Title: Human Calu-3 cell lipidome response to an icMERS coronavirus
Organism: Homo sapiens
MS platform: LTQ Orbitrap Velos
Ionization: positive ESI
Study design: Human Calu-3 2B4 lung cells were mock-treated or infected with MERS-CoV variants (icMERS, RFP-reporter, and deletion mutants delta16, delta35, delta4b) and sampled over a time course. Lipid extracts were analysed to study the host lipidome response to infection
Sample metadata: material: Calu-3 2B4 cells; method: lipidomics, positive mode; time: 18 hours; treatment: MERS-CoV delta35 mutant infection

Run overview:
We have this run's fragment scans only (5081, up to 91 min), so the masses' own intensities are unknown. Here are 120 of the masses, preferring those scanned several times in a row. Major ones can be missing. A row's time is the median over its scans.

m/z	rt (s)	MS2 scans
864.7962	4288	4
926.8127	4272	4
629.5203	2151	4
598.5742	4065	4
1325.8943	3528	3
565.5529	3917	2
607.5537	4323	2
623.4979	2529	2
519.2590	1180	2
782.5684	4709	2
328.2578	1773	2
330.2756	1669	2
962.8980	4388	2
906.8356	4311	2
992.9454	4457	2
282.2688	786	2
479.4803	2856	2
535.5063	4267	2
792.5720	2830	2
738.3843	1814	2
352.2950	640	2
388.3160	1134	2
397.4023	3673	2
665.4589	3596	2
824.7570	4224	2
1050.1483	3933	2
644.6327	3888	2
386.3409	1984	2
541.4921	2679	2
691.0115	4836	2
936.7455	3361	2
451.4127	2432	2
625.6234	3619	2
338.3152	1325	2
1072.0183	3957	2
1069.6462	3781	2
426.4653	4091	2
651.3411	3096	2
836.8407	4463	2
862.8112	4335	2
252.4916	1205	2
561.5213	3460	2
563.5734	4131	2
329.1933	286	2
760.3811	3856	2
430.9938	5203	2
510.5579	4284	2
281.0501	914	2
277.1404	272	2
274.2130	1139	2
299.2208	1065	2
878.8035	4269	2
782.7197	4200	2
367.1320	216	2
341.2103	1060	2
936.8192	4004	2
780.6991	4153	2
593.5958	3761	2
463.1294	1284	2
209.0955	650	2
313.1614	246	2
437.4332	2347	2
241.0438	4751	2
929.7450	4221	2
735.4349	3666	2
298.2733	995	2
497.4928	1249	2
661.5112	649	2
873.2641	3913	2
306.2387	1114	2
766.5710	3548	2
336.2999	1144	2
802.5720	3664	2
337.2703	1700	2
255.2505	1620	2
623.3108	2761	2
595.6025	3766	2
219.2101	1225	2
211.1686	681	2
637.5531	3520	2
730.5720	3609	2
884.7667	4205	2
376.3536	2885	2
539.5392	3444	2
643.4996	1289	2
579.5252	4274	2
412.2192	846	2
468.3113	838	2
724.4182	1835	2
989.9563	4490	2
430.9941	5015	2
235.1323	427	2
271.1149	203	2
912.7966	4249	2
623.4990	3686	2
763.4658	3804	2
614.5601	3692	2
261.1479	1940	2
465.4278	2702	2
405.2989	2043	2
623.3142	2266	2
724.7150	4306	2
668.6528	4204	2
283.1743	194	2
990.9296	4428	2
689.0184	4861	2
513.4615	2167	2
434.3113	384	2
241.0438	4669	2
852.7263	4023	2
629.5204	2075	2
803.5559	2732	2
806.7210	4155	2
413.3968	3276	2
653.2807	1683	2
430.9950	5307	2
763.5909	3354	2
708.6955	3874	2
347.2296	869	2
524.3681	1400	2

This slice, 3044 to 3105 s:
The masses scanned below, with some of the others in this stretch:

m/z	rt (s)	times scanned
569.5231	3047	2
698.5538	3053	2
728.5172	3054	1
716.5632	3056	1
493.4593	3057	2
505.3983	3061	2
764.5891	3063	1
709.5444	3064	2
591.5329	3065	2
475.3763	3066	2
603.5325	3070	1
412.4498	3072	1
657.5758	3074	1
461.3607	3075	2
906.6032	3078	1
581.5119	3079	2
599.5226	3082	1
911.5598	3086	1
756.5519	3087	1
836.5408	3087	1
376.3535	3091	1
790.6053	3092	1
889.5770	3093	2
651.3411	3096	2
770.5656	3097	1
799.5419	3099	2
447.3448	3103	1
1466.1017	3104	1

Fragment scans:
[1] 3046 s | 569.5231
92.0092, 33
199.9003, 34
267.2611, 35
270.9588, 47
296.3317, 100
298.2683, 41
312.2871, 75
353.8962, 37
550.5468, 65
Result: Ion formula probably C34H69N2O4+.

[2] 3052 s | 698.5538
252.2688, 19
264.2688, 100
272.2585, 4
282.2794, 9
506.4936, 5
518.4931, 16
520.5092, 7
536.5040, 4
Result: The fragments point to hexosylceramide: HexCer 18:1;O2/16:1, C40H75NO8, [M+H]+. Double-bond positions are not determined.
Peak assignments: 536.5040: C34H66NO3+ | 520.5092: C34H66NO2+ | 518.4931: C34H64NO2+ | 506.4936: C33H64NO2+ | 282.2794: C18H36NO+ | 272.2585: C16H34NO2+ | 264.2688: C18H34N+ | 252.2688: C17H34N+

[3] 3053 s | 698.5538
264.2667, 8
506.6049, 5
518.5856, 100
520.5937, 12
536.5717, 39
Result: Likely inorganic or metal-containing ion.

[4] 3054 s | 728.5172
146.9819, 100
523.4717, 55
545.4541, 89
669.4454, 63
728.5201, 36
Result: C38H76NNaO8P+; most likely C38H76NO8P as [M+Na]+. No structure assigned. Likely class: Glycerophospholipids.
Peak assignments: 728.5201: C38H76NNaO8P+ precursor | 669.4454: C35H67NaO8P+ loss of C3H9N | 545.4541: C33H62NaO4+ | 146.9819: C2H5NaO4P+

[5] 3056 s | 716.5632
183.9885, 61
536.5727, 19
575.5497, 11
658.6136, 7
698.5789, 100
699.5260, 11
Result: Ion formula probably C40H78NO9+. This scan alone may not settle the call.

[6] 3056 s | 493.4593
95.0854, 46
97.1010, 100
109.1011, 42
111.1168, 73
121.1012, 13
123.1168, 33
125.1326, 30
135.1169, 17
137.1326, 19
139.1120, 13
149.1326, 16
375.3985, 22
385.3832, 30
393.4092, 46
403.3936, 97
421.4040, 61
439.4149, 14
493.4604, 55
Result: Ion formula probably C32H61O3+. Another ion of the same compound would help confirm this.
Peak assignments: 493.4604: C32H61O3+ precursor | 439.4149: C28H55O3+ loss of C4H6 | 421.4040: C28H53O2+ loss of C4H8O | 403.3936: C28H51O+ loss of C4H10O2 | 393.4092: C27H53O+ | 375.3985: C27H51+ | 149.1326: C11H17+ | 139.1120: C9H15O+ | 137.1326: C10H17+ | 135.1169: C10H15+ | 125.1326: C9H17+ | 123.1168: C9H15+ | 121.1012: C9H13+ | 111.1168: C8H15+ | 109.1011: C8H13+ | 97.1010: C7H13+ | 95.0854: C7H11+

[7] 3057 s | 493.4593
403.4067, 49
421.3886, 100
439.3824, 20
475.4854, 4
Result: Ion formula probably C32H61O3+. Another ion of the same compound would help confirm this. Some main peaks are unassigned, so the spectrum may be mixed.

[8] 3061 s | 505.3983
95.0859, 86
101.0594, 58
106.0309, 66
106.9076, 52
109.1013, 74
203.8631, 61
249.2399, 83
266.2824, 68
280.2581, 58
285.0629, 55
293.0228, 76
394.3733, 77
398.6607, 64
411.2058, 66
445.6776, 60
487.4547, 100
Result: Likely siloxane background ion. This scan alone may not settle the call.

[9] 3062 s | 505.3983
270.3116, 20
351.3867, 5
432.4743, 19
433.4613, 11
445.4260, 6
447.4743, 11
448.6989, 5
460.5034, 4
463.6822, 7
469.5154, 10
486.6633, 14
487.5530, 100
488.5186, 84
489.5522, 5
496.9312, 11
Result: Likely siloxane background ion. This scan alone may not settle the call.

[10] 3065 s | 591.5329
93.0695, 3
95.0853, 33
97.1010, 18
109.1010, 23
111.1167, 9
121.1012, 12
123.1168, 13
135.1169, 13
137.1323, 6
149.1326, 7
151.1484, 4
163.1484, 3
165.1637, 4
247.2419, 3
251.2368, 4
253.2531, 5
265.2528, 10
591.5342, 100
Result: Composition C38H71O4+; not identified further.
Peak assignments: 591.5342: C38H71O4+ precursor | 265.2528: C18H33O+ | 253.2531: C17H33O+ | 251.2368: C17H31O+ | 247.2419: C18H31+ | 165.1637: C12H21+ | 163.1484: C12H19+ | 151.1484: C11H19+ | 149.1326: C11H17+ | 137.1323: C10H17+ | 135.1169: C10H15+ | 123.1168: C9H15+ | 121.1012: C9H13+ | 111.1167: C8H15+ | 109.1010: C8H13+ | 97.1010: C7H13+ | 95.0853: C7H11+ | 93.0695: C7H9+

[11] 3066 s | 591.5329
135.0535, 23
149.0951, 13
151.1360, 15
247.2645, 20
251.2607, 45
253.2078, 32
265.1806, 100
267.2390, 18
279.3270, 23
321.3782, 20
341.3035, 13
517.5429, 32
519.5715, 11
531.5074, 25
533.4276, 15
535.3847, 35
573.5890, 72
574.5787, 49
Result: Ion formula probably C38H71O4+.

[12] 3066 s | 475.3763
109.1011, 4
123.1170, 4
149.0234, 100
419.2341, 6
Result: C30H51O4+; most likely C30H50O4 as [M+H]+. No structure assigned. Likely class: Benzene and substituted derivatives.
Peak assignments: 149.0234: C8H5O3+ | 123.1170: C9H15+ | 109.1011: C8H13+

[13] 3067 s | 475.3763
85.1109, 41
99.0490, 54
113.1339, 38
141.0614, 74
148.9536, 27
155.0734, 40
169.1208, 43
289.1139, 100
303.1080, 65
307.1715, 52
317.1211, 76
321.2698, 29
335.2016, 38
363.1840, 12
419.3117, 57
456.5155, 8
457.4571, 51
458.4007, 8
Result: Composition C30H51O4+; not identified further. This scan alone may not settle the call. Some main peaks are unassigned, so the spectrum may be mixed.

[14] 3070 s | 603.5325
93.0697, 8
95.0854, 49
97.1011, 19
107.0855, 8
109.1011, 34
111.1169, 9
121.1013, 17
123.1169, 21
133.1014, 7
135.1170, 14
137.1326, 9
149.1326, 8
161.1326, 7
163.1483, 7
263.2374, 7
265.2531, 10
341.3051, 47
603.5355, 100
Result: C39H71O4+; most likely C39H72O5 as [M+H-H2O]+. No structure assigned. Likely class: Glycerolipids.
Peak assignments: 603.5355: C39H71O4+ precursor | 341.3051: C21H41O3+ | 265.2531: C18H33O+ | 263.2374: C18H31O+ | 163.1483: C12H19+ | 161.1326: C12H17+ | 149.1326: C11H17+ | 137.1326: C10H17+ | 135.1170: C10H15+ | 133.1014: C10H13+ | 123.1169: C9H15+ | 121.1013: C9H13+ | 111.1169: C8H15+ | 109.1011: C8H13+ | 107.0855: C8H11+ | 97.1011: C7H13+ | 95.0854: C7H11+ | 93.0697: C7H9+

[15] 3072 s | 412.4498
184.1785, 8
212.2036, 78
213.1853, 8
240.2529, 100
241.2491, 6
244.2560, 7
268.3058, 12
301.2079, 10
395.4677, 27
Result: Composition C27H58NO+; not identified further. This scan alone may not settle the call. Some main peaks are unassigned, so the spectrum may be mixed.

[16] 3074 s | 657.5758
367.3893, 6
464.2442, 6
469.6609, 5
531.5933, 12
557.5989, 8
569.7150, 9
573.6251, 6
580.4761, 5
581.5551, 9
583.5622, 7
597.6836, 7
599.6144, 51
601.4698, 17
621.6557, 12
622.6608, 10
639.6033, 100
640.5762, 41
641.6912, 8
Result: Likely inorganic or metal-containing ion.

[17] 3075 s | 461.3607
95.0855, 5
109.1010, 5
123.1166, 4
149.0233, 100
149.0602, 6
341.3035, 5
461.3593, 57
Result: Ranked ion formulas (unconfirmed): C29H49O4+, score 0.84. Under C29H49O4+: fragment formulas: 149.0602 C9H9O2+, 149.0233 C8H5O3+, 123.1166 C9H15+, 109.1010 C8H13+, 95.0855 C7H11+. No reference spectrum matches.

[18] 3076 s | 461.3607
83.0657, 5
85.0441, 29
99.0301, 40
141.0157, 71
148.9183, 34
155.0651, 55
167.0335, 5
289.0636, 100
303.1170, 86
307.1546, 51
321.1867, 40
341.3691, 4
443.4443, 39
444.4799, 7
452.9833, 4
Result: Composition C29H49O4+; not identified further. This scan alone may not settle the call. Some main peaks are unassigned, so the spectrum may be mixed.

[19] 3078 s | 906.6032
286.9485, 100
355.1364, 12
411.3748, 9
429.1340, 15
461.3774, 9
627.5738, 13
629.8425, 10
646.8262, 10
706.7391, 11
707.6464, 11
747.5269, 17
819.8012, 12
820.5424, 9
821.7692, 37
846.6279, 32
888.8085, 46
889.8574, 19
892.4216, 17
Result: Ion formula probably C47H89NO13P+. This scan alone may not settle the call.

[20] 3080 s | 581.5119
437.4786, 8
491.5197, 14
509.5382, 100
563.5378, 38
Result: Ion formula probably C36H69O5+. This scan alone may not settle the call. Some main peaks are unassigned, so the spectrum may be mixed.

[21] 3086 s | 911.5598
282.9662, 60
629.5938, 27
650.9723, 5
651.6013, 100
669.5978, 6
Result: Likely the lipid PI 38:3 (C47H85O13P, [M+Na]+). This scan alone may not settle the call.

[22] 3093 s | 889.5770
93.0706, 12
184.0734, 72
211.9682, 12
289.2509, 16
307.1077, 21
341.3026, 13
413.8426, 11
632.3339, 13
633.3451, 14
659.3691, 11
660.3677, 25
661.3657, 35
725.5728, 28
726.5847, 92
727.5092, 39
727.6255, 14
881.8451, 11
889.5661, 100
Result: Small ions: 93.0706 C7H9+. Formula: undetermined. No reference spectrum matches.

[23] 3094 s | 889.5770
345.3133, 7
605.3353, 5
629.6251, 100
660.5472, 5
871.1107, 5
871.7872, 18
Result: Tentatively the lipid PI 38:3 (C47H85O13P, [M+H]+). This scan alone may not settle the call.
Peak assignments: 629.6251: C43H81O2+

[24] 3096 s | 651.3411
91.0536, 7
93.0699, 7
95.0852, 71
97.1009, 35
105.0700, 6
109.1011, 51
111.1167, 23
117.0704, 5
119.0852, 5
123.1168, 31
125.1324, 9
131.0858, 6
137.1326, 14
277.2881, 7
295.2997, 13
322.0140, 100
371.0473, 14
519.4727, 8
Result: Small ions: 137.1326 C10H17+, 131.0858 C10H11+, 125.1324 C9H17+, 123.1168 C9H15+, 119.0852 C9H11+, 111.1167 C8H15+, 109.1011 C8H13+, 105.0700 C8H9+, 97.1009 C7H13+, 95.0852 C7H11+, 93.0699 C7H9+, 91.0536 C7H7+. Ranked ion formulas (unconfirmed): C40H47N2O6+, score 0.14. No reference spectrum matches.

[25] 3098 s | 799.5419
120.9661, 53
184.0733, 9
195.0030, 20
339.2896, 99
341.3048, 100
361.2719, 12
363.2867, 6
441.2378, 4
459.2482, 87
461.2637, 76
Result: Ion formula probably C42H81NaO10P+.
Peak assignments: 461.2637: C21H43NaO7P+ | 459.2482: C21H41NaO7P+ | 441.2378: C21H39NaO6P+ | 363.2867: C21H40NaO3+ | 361.2719: C21H38NaO3+ | 341.3048: C21H41O3+ | 339.2896: C21H39O3+ | 195.0030: C3H9NaO6P+

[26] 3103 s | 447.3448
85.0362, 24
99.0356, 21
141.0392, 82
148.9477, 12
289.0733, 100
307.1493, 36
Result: Ion formula probably C28H47O4+. This scan alone may not settle the call. Some main peaks are unassigned, so the spectrum may be mixed.

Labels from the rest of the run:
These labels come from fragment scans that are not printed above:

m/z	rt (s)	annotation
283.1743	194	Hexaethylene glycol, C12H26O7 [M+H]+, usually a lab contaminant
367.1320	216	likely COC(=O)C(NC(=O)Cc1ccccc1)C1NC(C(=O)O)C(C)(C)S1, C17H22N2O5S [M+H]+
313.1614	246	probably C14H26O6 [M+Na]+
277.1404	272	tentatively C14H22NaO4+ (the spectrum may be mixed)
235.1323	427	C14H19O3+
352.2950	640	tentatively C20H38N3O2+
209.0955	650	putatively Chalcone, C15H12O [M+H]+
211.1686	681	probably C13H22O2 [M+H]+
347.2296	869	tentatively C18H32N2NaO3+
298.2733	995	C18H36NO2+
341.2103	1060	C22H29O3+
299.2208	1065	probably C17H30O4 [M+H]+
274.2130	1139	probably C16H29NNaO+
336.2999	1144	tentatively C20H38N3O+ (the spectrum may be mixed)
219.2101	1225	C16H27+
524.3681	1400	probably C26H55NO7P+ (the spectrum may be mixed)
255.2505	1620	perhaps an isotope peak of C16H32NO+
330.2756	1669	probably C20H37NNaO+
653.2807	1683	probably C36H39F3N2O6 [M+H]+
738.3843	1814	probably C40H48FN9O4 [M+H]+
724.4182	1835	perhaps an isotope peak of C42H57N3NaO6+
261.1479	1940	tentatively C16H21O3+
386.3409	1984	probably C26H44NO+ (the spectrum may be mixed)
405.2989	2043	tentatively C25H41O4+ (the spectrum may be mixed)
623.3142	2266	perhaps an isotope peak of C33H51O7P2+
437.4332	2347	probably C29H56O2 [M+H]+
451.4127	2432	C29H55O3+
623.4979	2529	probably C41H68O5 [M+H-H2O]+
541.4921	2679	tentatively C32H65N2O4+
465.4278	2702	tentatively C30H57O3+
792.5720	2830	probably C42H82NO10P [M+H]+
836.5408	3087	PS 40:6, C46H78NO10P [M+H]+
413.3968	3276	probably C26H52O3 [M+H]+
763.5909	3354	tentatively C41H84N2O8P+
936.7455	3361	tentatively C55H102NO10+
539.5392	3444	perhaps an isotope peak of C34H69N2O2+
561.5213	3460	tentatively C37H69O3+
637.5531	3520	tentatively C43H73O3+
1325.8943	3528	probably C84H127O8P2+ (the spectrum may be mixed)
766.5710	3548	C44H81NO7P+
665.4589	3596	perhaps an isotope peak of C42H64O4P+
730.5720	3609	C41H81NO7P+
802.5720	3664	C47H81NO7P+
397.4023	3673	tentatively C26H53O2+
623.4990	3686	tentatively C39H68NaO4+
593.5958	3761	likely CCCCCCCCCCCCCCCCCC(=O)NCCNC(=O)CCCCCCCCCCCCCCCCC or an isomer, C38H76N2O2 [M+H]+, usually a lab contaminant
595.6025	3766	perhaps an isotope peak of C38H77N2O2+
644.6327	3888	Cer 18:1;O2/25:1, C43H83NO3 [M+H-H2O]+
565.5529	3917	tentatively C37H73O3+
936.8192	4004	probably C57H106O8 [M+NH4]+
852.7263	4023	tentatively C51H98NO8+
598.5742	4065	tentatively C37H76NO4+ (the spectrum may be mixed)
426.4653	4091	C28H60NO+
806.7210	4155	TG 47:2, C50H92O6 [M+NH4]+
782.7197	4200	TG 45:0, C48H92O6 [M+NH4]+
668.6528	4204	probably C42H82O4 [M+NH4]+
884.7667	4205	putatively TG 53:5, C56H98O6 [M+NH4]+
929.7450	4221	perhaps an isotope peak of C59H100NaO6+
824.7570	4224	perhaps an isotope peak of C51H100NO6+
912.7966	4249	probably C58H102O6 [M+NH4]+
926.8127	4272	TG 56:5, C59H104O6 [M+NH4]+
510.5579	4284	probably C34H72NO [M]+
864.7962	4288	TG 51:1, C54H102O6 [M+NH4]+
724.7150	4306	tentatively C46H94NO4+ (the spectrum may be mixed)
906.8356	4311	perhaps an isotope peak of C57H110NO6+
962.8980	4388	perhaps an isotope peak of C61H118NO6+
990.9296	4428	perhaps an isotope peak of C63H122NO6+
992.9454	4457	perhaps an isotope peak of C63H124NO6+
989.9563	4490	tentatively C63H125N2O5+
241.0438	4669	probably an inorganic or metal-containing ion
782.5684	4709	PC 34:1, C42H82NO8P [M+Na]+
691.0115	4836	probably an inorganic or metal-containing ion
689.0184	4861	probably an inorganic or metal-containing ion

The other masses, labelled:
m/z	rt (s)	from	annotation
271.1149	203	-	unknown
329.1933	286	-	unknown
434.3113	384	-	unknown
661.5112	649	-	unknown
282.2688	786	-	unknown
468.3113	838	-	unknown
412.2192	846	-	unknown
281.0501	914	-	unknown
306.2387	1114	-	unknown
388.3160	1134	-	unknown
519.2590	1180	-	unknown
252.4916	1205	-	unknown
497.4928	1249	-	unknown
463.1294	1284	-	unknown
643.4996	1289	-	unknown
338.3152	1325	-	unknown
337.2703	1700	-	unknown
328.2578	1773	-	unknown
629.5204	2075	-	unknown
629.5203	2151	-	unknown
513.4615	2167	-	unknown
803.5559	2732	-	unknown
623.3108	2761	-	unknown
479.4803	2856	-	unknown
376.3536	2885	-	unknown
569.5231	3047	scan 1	tentatively C34H69N2O4+
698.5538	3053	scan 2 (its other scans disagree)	HexCer 18:1;O2/16:1, C40H75NO8 [M+H]+
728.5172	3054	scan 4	probably C38H76NO8P [M+Na]+
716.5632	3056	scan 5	tentatively C40H78NO9+
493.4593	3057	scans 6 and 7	tentatively C32H61O3+
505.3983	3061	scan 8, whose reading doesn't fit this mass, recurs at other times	unknown (perhaps background, or a peak's tail)
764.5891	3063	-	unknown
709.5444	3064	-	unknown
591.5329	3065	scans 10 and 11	C38H71O4+
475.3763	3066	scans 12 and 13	probably C30H50O4 [M+H]+
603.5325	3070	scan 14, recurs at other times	probably C39H72O5 [M+H-H2O]+ (perhaps background, or a peak's tail)
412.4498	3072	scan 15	probably C27H58NO+ (the spectrum may be mixed)
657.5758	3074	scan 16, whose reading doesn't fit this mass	unknown
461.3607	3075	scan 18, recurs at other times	probably C29H49O4+ (the spectrum may be mixed) (perhaps background, or a peak's tail)
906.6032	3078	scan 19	tentatively C47H89NO13P+
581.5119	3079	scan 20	tentatively C36H69O5+ (the spectrum may be mixed)
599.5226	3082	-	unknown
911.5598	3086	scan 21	likely PI 38:3, C47H85O13P [M+Na]+
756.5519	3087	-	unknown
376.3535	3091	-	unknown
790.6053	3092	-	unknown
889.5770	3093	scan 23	tentatively PI 38:3, C47H85O13P [M+H]+
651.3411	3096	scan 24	unknown
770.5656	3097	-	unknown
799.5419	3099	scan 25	tentatively C42H81NaO10P+
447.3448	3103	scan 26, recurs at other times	tentatively C28H47O4+ (the spectrum may be mixed) (perhaps background, or a peak's tail)
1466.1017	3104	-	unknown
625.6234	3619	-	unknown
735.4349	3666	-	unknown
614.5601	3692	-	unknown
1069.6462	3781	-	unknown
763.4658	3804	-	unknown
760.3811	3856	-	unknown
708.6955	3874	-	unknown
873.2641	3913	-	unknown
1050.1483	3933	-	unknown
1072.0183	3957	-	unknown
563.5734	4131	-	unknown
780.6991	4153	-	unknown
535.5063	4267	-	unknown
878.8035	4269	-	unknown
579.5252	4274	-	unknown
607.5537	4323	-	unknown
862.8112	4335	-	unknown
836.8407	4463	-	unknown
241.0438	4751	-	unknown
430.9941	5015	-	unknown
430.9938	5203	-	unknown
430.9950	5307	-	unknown